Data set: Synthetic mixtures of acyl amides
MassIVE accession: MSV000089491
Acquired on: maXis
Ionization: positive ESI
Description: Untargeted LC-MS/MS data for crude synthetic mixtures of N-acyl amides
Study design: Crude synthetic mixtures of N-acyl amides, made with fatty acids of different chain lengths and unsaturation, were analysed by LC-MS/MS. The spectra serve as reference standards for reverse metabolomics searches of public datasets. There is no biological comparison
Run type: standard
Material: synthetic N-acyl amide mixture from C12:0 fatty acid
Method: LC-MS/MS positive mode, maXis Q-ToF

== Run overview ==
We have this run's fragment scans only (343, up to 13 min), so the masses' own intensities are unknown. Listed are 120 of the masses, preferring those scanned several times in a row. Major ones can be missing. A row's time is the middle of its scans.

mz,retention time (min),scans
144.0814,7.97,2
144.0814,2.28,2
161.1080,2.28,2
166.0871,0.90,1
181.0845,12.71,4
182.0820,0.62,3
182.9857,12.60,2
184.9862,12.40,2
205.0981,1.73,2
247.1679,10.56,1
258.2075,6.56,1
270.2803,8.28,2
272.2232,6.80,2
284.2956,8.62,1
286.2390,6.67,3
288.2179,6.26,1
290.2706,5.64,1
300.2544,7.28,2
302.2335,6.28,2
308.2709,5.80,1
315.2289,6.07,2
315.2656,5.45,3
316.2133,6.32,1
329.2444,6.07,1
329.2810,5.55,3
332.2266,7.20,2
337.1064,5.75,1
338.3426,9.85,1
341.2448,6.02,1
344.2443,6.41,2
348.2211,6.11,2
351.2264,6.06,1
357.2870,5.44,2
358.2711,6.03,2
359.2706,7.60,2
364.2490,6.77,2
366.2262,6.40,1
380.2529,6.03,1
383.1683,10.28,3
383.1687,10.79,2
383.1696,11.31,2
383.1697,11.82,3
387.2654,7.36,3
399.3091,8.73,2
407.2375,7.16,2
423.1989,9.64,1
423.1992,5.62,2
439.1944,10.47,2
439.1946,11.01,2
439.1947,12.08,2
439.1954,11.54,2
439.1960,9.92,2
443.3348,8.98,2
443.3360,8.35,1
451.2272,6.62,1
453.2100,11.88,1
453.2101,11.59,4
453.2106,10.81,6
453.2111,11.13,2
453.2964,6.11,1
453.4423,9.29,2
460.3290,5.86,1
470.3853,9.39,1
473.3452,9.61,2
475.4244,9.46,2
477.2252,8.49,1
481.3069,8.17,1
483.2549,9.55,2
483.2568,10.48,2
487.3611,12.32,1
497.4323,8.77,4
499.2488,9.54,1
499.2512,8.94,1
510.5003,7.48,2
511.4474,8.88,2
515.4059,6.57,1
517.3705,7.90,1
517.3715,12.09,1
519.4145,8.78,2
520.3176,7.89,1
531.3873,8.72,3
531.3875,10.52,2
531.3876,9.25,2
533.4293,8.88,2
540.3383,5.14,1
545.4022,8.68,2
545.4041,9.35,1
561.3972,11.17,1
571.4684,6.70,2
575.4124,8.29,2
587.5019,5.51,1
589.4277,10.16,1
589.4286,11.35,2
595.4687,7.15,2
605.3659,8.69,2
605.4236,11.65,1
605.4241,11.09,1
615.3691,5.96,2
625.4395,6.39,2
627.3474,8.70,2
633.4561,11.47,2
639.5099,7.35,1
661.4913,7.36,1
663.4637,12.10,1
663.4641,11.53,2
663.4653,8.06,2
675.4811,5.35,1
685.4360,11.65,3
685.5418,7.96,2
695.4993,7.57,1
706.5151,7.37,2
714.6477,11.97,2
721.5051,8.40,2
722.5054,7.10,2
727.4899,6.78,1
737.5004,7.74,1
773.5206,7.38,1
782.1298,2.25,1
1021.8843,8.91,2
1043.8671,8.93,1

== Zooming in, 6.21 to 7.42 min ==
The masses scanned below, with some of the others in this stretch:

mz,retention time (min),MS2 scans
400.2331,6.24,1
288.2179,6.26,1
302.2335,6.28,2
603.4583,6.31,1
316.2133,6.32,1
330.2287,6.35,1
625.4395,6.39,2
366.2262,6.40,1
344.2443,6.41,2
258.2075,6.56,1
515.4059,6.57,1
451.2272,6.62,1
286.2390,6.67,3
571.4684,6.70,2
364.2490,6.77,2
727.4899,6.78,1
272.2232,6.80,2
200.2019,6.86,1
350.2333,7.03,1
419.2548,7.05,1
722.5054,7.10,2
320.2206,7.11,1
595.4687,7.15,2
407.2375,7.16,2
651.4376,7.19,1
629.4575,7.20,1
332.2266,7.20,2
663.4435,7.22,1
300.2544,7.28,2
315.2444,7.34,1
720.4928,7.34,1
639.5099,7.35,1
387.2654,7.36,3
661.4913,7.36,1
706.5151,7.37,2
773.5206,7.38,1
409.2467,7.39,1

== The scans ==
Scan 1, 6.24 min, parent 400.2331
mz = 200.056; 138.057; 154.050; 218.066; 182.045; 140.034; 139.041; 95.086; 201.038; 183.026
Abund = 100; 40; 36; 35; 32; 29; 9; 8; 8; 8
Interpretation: By mass alone: 140.034 C6H6NO3+, 95.086 C7H11+.

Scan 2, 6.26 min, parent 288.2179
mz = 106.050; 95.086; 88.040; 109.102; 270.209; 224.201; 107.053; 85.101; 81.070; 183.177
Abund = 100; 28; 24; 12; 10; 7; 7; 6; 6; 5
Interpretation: Composition C15H30NO4+; not identified further.
Annotated peaks:
81.070: C6H9+
85.101: C6H13+
88.040: C3H6NO2+
95.086: C7H11+ (C8H19NO4 lost)
106.050: C3H8NO3+ (C12H22O lost)
109.102: C8H13+ (C7H17NO4 lost)
224.201: C14H26NO+ (CH2O2 + H2O lost)
270.209: C15H28NO3+ (H2O lost)

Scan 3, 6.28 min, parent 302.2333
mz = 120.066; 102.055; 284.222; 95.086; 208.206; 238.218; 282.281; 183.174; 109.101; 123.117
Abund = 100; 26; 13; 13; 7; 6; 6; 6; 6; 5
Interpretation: Composition C16H32NO4+; not identified further. Class: Carboxylic acids and derivatives.
Annotated peaks:
95.086: C7H11+
102.055: C4H8NO2+
109.101: C8H13+ (C8H19NO4 lost)
120.066: C4H10NO3+ (C12H22O lost)
123.117: C9H15+ (C7H17NO4 lost)
183.174: C12H23O+ (C4H9NO3 lost)
238.218: C15H28NO+ (CH2O2 + H2O lost)
284.222: C16H30NO3+ (H2O lost)

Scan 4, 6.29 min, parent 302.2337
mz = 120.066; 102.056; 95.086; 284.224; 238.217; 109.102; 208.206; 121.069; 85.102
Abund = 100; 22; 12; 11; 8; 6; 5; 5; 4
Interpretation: Composition C16H32NO4+; not identified further. Class: Carboxylic acids and derivatives.
Annotated peaks:
85.102: C6H13+
95.086: C7H11+
102.056: C4H8NO2+
109.102: C8H13+ (C8H19NO4 lost)
120.066: C4H10NO3+ (C12H22O lost)
208.206: C14H26N+ (C2H6O4 lost)
238.217: C15H28NO+ (CH2O2 + H2O lost)
284.224: C16H30NO3+ (H2O lost)

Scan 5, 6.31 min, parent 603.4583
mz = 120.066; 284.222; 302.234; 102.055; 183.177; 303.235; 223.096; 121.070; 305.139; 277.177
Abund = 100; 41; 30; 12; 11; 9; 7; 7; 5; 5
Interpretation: Composition C32H63N2O8+; not identified further. Class: Carboxylic acids and derivatives.
Annotated peaks:
102.055: C4H8NO2+
120.066: C4H10NO3+
277.177: C12H25N2O5+
302.234: C16H32NO4+
305.139: C17H21O5+

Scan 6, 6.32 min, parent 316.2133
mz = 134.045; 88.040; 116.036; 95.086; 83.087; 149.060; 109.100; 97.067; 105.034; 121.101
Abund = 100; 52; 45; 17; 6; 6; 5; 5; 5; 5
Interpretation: [M+H]+ of Asp-C12:0 (C16H29NO5); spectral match. CCCCCCCCCCCC(=O)NC(CC(=O)O)C(=O)O Chain isomers are possible.
Annotated peaks:
83.087: C6H11+
88.040: C3H6NO2+
95.086: C7H11+
105.034: C7H5O+
116.036: C4H6NO3+
121.101: C9H13+ (C7H17NO5 lost)
134.045: C4H8NO4+ (C12H22O lost)
149.060: C9H9O2+

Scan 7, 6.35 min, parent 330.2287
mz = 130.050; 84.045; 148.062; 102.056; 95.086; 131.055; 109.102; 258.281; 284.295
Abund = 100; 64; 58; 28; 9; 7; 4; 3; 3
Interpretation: Putatively glutamate dodecanoic acid (C17H31NO5, [M+H]+): CCCCCCCCCCCC(=O)NC(CCC(=O)O)C(=O)O The spectrum does not place double bonds or branches.
Annotated peaks:
84.045: C4H6NO+
95.086: C7H11+
102.056: C4H8NO2+
109.102: C8H13+
130.050: C5H8NO3+
148.062: C5H10NO4+ (C12H22O lost)

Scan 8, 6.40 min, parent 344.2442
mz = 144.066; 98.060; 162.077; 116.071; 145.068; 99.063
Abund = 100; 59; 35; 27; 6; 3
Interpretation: Likely formula C18H33NO5 ([M+H]+, ion C18H34NO5+).
Annotated peaks:
98.060: C5H8NO+
116.071: C5H10NO2+
144.066: C6H10NO3+
162.077: C6H12NO4+ (C12H22O lost)

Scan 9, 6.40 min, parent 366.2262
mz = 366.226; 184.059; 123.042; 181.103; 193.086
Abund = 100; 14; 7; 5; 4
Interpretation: Appears at about the same time as scan 8, and together they fit one molecule, C18H33NO5, as [M+H]+ there and [M+Na]+ here. The ion is then C18H33NNaO5+.
Chance of each structure for C18H33NO5 [M+Na]+:
3-[2-carboxyethyl(dodecanoyl)amino]propanoic acid, CCCCCCCCCCCC(=O)N(CCC(=O)O)CCC(=O)O (11%)
not listed (89%)
Annotated peaks:
181.103: C14H13+
184.059: C6H11NNaO4+ (C12H22O lost)
193.086: C11H13O3+
366.226: precursor

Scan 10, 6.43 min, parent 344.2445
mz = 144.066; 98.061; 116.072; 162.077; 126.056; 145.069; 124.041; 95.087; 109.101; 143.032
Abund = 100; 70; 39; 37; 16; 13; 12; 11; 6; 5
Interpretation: Likely formula C18H33NO5 ([M+H]+, ion C18H34NO5+).
Annotated peaks:
98.061: C5H8NO+
109.101: C8H13+
116.072: C5H10NO2+
124.041: C6H6NO2+
126.056: C6H8NO2+
144.066: C6H10NO3+
162.077: C6H12NO4+ (C12H22O lost)

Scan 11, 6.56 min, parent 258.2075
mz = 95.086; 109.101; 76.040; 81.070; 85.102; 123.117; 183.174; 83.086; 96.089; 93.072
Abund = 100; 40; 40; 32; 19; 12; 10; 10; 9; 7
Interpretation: [M+H]+ of N-Lauroylglycine (C14H27NO3); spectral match. CCCCCCCCCCCC(=O)NCC(=O)O Chain isomers are possible. Class: Carboxylic acids and derivatives.
Annotated peaks:
76.040: C2H6NO2+ (C12H22O lost)
81.070: C6H9+ (C8H19NO3 lost)
83.086: C6H11+ (C8H17NO3 lost)
85.102: C6H13+ (C8H15NO3 lost)
95.086: C7H11+ (C7H17NO3 lost)
109.101: C8H13+ (C6H15NO3 lost)
123.117: C9H15+ (C5H13NO3 lost)
183.174: C12H23O+ (C2H5NO2 lost)

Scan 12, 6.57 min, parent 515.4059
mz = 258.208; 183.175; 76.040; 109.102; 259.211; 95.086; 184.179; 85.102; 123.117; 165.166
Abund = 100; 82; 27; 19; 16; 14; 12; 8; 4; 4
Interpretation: Appears at about the same time as scan 11, and together they fit one molecule, C14H27NO3, as [M+H]+ there and [2M+H]+ here. So this ion is probably C28H55N2O6+.
Annotated peaks:
76.040: C2H6NO2+
85.102: C6H13+
95.086: C7H11+
109.102: C8H13+
123.117: C9H15+
183.175: C12H23O+
258.208: C14H28NO3+

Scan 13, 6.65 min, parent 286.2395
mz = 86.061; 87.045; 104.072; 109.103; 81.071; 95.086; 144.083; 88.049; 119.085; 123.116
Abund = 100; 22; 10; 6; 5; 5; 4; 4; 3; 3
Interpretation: Composition C16H32NO3+; not identified further.
Annotated peaks:
86.061: C4H8NO+
87.045: C4H7O2+ (C12H25NO lost)
95.086: C7H11+ (C9H21NO3 lost)
104.072: C4H10NO2+ (C12H22O lost)

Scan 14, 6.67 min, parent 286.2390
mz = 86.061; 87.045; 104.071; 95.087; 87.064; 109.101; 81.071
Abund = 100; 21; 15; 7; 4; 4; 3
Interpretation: Composition C16H32NO3+; not identified further.
Annotated peaks:
86.061: C4H8NO+
87.045: C4H7O2+ (C12H25NO lost)
95.087: C7H11+ (C9H21NO3 lost)
104.071: C4H10NO2+ (C12H22O lost)
109.101: C8H13+ (C8H19NO3 lost)

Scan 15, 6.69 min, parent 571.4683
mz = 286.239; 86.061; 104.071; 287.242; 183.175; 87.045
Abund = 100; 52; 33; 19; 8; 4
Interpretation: The ion at 286.239 would be the monomer if this is a proton-bound dimer. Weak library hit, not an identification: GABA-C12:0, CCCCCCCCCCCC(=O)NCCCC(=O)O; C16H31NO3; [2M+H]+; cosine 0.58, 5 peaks. Formula candidates: C32H63N2O6+ 0.24. By mass alone: 104.071 C4H10NO2+, 86.061 C4H8NO+.

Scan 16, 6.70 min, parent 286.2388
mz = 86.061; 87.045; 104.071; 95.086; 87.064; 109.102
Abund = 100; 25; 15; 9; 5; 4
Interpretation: Composition C16H32NO3+; not identified further.
Annotated peaks:
86.061: C4H8NO+
87.045: C4H7O2+ (C12H25NO lost)
95.086: C7H11+ (C9H21NO3 lost)
104.071: C4H10NO2+ (C12H22O lost)
109.102: C8H13+ (C8H19NO3 lost)

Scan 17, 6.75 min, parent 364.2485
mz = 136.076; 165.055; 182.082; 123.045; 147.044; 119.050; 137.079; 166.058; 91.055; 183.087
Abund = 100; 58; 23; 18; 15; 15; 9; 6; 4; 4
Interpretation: [M+H]+, C21H33NO4, CCCCCCCCCCCC(=O)NC(Cc1ccc(O)cc1)C(=O)O, N-Dodecanoyl-L-Tyrosine [level 2] The spectrum does not place double bonds or branches. Class: Organic acids and derivatives / Carboxylic acids and derivatives.
Annotated peaks:
91.055: C7H7+
119.050: C8H7O+
136.076: C8H10NO+
147.044: C9H7O2+
165.055: C9H9O3+ (C12H25NO lost)
182.082: C9H12NO3+ (C12H22O lost)

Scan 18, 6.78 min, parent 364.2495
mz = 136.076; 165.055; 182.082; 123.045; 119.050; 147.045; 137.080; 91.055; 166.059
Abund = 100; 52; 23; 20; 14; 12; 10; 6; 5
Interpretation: C21H33NO4, seen as [M+H]+. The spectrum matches N-Dodecanoyl-L-Tyrosine, CCCCCCCCCCCC(=O)NC(Cc1ccc(O)cc1)C(=O)O (MSI level 2). Chain isomers are possible. Compound class: Organic acids and derivatives / Carboxylic acids and derivatives.
Annotated peaks:
91.055: C7H7+
119.050: C8H7O+
136.076: C8H10NO+
147.045: C9H7O2+
165.055: C9H9O3+ (C12H25NO lost)
182.082: C9H12NO3+ (C12H22O lost)

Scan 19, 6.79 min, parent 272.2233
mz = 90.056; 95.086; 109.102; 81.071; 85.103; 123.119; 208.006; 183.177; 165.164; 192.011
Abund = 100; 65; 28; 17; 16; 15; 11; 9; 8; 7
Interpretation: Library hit: CCCCCCCCCCCC(=O)NC(C)C(=O)O; C15H29NO3; [M+H]+. Chain, branch and double-bond positions are not determined.
Annotated peaks:
90.056: C3H8NO2+ (C12H22O lost)
95.086: C7H11+ (C8H19NO3 lost)
109.102: C8H13+ (C7H17NO3 lost)

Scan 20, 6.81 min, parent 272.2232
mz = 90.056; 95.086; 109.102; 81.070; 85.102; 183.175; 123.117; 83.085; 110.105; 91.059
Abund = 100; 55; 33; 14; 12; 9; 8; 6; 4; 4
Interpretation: C15H29NO3, [M+H]+, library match (level 2). SMILES CCCCCCCCCCCC(=O)NC(C)C(=O)O Chain, branch and double-bond positions are not determined.
Annotated peaks:
81.070: C6H9+ (C9H21NO3 lost)
83.085: C6H11+ (C9H19NO3 lost)
85.102: C6H13+ (C9H17NO3 lost)
90.056: C3H8NO2+ (C12H22O lost)
95.086: C7H11+ (C8H19NO3 lost)
109.102: C8H13+ (C7H17NO3 lost)
123.117: C9H15+ (C6H15NO3 lost)
183.175: C12H23O+ (C3H7NO2 lost)

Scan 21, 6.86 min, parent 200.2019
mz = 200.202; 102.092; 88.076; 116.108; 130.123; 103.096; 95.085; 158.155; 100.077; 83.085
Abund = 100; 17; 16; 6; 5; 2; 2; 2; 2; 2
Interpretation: [M+H]+ of C12H25NO; probably Dodecanamide, CCCCCCCCCCCC(N)=O or a near isomer. Class: Fatty Acyls.
Annotated peaks:
83.085: C6H11+ (C6H15NO lost)
88.076: C4H10NO+ (C8H16 lost)
100.077: C5H10NO+ (C7H16 lost)
102.092: C5H12NO+ (C7H14 lost)
116.108: C6H14NO+ (C6H12 lost)
130.123: C7H16NO+ (C5H10 lost)
158.155: C9H20NO+ (C3H6 lost)
200.202: precursor

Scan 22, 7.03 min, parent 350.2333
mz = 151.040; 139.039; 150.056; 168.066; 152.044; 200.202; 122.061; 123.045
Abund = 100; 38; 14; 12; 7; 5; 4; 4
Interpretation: Tentative composition C20H32NO4+.
Annotated peaks:
122.061: C7H8NO+
139.039: C7H7O3+
150.056: C8H8NO2+
151.040: C8H7O3+ (C12H25NO lost)
168.066: C8H10NO3+ (C12H22O lost)
200.202: C12H26NO+ (C8H6O3 lost)

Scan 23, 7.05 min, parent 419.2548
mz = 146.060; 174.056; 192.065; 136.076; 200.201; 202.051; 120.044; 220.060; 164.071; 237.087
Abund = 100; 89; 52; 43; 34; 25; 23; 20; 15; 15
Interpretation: By mass alone: 136.076 C8H10NO+, 120.044 C7H6NO+. Possible markers: 136.076 (tyrosine immonium).

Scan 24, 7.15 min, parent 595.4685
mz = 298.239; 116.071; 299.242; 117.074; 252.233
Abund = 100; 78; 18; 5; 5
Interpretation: Tentative composition C34H63N2O6+. A better scan would help confirm this.
Annotated peaks:
116.071: C5H10NO2+
252.233: C16H30NO+
298.239: C17H32NO3+

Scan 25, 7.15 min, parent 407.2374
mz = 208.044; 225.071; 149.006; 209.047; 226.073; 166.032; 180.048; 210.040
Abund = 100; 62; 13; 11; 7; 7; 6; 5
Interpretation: Formula candidates: C22H35N2O3S+ 0.22.

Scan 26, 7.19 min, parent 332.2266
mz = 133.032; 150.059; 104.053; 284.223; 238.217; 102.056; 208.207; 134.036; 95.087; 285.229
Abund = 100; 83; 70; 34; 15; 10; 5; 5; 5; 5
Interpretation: [M+H]+, C17H33NO3S, CCCCCCCCCCCC(=O)NC(CCSC)C(=O)O, Met-C12:0 [level 2] The spectrum does not place double bonds or branches.
Annotated peaks:
102.056: C4H8NO2+
104.053: C4H10NS+
133.032: C5H9O2S+ (C12H25NO lost)
150.059: C5H12NO2S+ (C12H22O lost)
208.207: C14H26N+ (C3H8O3S lost)
238.217: C15H28NO+ (C2H6O2S lost)
284.223: C16H30NO3+ (CH4S lost)

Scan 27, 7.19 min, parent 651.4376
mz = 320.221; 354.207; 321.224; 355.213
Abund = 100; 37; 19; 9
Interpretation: Formula candidates: C37H60N2NaO6+ 0.16.

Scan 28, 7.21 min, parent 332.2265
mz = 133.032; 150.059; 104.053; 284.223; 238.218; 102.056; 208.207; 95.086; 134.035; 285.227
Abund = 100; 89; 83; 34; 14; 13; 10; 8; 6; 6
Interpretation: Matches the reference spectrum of Met-C12:0. Formula C17H33NO3S, ion [M+H]+, structure CCCCCCCCCCCC(=O)NC(CCSC)C(=O)O. Chain, branch and double-bond positions are not determined.
Annotated peaks:
95.086: C7H11+
102.056: C4H8NO2+
104.053: C4H10NS+
133.032: C5H9O2S+ (C12H25NO lost)
150.059: C5H12NO2S+ (C12H22O lost)
208.207: C14H26N+ (C3H8O3S lost)
238.218: C15H28NO+ (C2H6O2S lost)
284.223: C16H30NO3+ (CH4S lost)

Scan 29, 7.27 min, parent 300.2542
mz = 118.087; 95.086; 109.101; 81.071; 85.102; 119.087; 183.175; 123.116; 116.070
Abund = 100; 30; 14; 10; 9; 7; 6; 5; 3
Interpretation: Likely formula C17H33NO3 ([M+H]+, ion C17H34NO3+). Class: Carboxylic acids and derivatives.
Chance of each structure for C17H33NO3 [M+H]+:
Val-C12:0, CCCCCCCCCCCC(=O)NC(C(=O)O)C(C)C (21%)
2-(dodecanoylamino)pentanoic acid, CCCCCCCCCCCC(=O)NC(CCC)C(=O)O (10%)
not listed (69%)
Annotated peaks:
81.071: C6H9+
85.102: C6H13+
95.086: C7H11+
109.101: C8H13+ (C9H21NO3 lost)
118.087: C5H12NO2+ (C12H22O lost)
183.175: C12H23O+ (C5H11NO2 lost)

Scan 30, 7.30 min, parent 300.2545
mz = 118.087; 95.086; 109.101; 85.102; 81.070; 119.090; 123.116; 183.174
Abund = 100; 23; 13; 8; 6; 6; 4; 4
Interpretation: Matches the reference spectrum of Val-C12:0. Formula C17H33NO3, ion [M+H]+, structure C(CCCCCCCCC)CC(=O)NC(C(=O)O)C(C)C. Branching and double-bond position are not determined by this spectrum.
Annotated peaks:
81.070: C6H9+
85.102: C6H13+
95.086: C7H11+
109.101: C8H13+ (C9H21NO3 lost)
118.087: C5H12NO2+ (C12H22O lost)

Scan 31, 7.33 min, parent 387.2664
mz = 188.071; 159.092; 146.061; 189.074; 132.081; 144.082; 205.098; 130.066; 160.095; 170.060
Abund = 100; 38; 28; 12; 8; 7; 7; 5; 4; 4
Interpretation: [M+H]+ of N-Lauroyl Tryptophan (C23H34N2O3); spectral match. c1ccc2[nH]cc(CC(NC(=O)CCCCCCCCCCC)C(=O)O)c2c1 Branching and double-bond position are not determined by this spectrum. (Organic acids and derivatives / Carboxylic acids and derivatives).
Annotated peaks:
130.066: C9H8N+
132.081: C9H10N+
144.082: C10H10N+
146.061: C9H8NO+
159.092: C10H11N2+
170.060: C11H8NO+
188.071: C11H10NO2+ (C12H25NO lost)
205.098: C11H13N2O2+ (C12H22O lost)

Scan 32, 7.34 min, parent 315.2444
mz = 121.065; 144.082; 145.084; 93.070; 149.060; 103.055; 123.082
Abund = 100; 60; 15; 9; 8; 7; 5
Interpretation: Formula candidates: C20H31N2O+ 0.86. If right, neutral C20H30N2O, [M+H]+. Assuming C20H31N2O+: peaks explained: 144.082 C10H10N+, 123.082 C8H11O+, 121.065 C8H9O+, 103.055 C8H7+, 93.070 C7H9+.

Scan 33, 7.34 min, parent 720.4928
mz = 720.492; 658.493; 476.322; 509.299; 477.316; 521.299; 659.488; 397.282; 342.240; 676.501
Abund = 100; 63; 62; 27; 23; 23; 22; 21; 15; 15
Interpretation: Unknown.

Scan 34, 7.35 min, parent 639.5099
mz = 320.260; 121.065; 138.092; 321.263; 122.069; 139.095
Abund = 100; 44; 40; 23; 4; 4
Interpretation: The ion at 320.260 would be the monomer if this is a proton-bound dimer. By mass alone: 138.092 C8H12NO+, 121.065 C8H9O+.

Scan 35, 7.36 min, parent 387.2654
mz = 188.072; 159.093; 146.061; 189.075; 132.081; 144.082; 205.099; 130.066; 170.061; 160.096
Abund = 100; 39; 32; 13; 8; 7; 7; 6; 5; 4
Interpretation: [M+H]+, C23H34N2O3, CCCCCCCCCCCC(=O)NC(Cc1c[nH]c2ccccc12)C(=O)O, N-Lauroyl Tryptophan [level 2] The spectrum does not place double bonds or branches. Compound class: Organic acids and derivatives > Carboxylic acids and derivatives.
Annotated peaks:
130.066: C9H8N+
132.081: C9H10N+
144.082: C10H10N+
146.061: C9H8NO+
159.093: C10H11N2+
170.061: C11H8NO+
188.072: C11H10NO2+ (C12H25NO lost)
205.099: C11H13N2O2+ (C12H22O lost)

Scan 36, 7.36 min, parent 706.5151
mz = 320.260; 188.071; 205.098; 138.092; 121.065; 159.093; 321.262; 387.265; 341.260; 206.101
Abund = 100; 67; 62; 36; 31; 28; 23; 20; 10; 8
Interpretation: By mass alone: 159.093 C10H11N2+, 138.092 C8H12NO+, 121.065 C8H9O+. Possible markers: 159.093 (tryptophan immonium).

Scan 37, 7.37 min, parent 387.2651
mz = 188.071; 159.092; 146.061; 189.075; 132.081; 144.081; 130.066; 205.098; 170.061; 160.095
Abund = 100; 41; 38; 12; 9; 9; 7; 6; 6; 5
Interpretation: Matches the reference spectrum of N-Lauroyl Tryptophan. Formula C23H34N2O3, ion [M+H]+, structure CCCCCCCCCCCC(=O)NC(Cc1c[nH]c2ccccc12)C(=O)O. Chain isomers are possible. Class: Organic acids and derivatives / Carboxylic acids and derivatives.
Annotated peaks:
130.066: C9H8N+
132.081: C9H10N+
144.081: C10H10N+
146.061: C9H8NO+
159.092: C10H11N2+
170.061: C11H8NO+
188.071: C11H10NO2+ (C12H25NO lost)
205.098: C11H13N2O2+ (C12H22O lost)

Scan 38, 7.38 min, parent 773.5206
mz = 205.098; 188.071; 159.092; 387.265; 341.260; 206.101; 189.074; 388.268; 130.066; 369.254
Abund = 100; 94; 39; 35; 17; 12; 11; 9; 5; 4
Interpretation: Comes out with scan 31, and the two masses fit one molecule, C23H34N2O3, as [M+H]+ there and [2M+H]+ here. From this scan alone: Tentative composition C41H69N6O8+.
Annotated peaks:
130.066: C9H8N+
159.092: C10H11N2+
188.071: C11H10NO2+
205.098: C11H13N2O2+
341.260: C22H33N2O+
387.265: C23H35N2O3+

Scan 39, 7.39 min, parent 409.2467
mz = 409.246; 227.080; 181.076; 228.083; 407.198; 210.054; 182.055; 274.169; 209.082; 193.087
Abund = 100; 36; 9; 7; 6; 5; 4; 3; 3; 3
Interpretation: Comes out with scan 31, and together they fit one molecule, C23H34N2O3, as [M+H]+ there and [M+Na]+ here. That would make the ion C23H34N2NaO3+.
Chance of each structure for C23H34N2O3 [M+Na]+:
N-Lauroyl Tryptophan, CCCCCCCCCCCC(=O)NC(Cc1c[nH]c2ccccc12)C(=O)O (16%)
not listed (84%)
Annotated peaks:
193.087: C11H13O3+
210.054: C11H9NNaO2+ (C12H25NO lost)
227.080: C11H12N2NaO2+ (C12H22O lost)
409.246: precursor

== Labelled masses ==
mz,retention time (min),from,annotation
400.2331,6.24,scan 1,unknown
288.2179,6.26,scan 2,C15H30NO4+
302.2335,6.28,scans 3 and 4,C16H32NO4+
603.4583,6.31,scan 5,C32H63N2O8+
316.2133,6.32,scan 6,"putatively Asp-C12:0 or an isomer, C16H29NO5 [M+H]+"
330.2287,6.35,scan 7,"putatively glutamate dodecanoic acid or an isomer, C17H31NO5 [M+H]+"
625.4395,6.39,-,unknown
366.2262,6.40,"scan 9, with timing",probably [M+Na]+ of the molecule that gives 344.2443 (C18H33NO5)
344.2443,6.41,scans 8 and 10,probably C18H33NO5 [M+H]+
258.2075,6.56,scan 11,"putatively N-Lauroylglycine or an isomer, C14H27NO3 [M+H]+"
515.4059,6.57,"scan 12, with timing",probably [2M+H]+ of the molecule that gives 258.2075 (putatively N-Lauroylglycine or an isomer)
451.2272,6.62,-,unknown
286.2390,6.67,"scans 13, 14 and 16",C16H32NO3+
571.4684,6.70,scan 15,unknown
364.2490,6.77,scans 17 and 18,"putatively N-Dodecanoyl-L-Tyrosine or an isomer, C21H33NO4 [M+H]+"
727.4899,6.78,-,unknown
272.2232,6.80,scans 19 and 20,"putatively CCCCCCCCCCCC(=O)NC(C)C(=O)O or an isomer, C15H29NO3 [M+H]+"
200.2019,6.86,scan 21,"likely Dodecanamide or an isomer, C12H25NO [M+H]+, usually a lab contaminant"
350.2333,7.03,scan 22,tentatively C20H32NO4+
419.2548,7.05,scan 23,unknown
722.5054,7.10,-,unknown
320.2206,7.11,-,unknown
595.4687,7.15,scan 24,tentatively C34H63N2O6+
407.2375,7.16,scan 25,unknown
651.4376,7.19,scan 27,unknown
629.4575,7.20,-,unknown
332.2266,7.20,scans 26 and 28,"putatively Met-C12:0 or an isomer, C17H33NO3S [M+H]+"
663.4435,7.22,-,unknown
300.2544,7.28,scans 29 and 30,"putatively Val-C12:0 or an isomer, C17H33NO3 [M+H]+"
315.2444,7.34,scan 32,unknown
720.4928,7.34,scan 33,unknown
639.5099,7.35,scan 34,unknown
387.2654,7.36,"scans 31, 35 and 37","putatively N-Lauroyl Tryptophan or an isomer, C23H34N2O3 [M+H]+"
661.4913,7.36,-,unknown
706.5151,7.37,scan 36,unknown
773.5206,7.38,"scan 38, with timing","tentatively C41H69N6O8+, though it may just be [2M+H]+ of the molecule that gives 387.2654 (putatively N-Lauroyl Tryptophan or an isomer)"
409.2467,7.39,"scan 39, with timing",probably [M+Na]+ of the molecule that gives 387.2654 (putatively N-Lauroyl Tryptophan or an isomer)

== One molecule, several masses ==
- At 6.41 min, 2 masses probably come from one molecule, C18H33NO5: 344.2443 [M+H]+ and 366.2262 [M+Na]+.
- At 6.56 min, 2 masses probably come from one molecule, putatively N-Lauroylglycine or an isomer (C14H27NO3): 258.2075 [M+H]+ and 515.4059 [2M+H]+.
- At 7.36 min, 2 masses probably come from one molecule, putatively N-Lauroyl Tryptophan or an isomer (C23H34N2O3): 387.2654 [M+H]+ and 409.2467 [M+Na]+.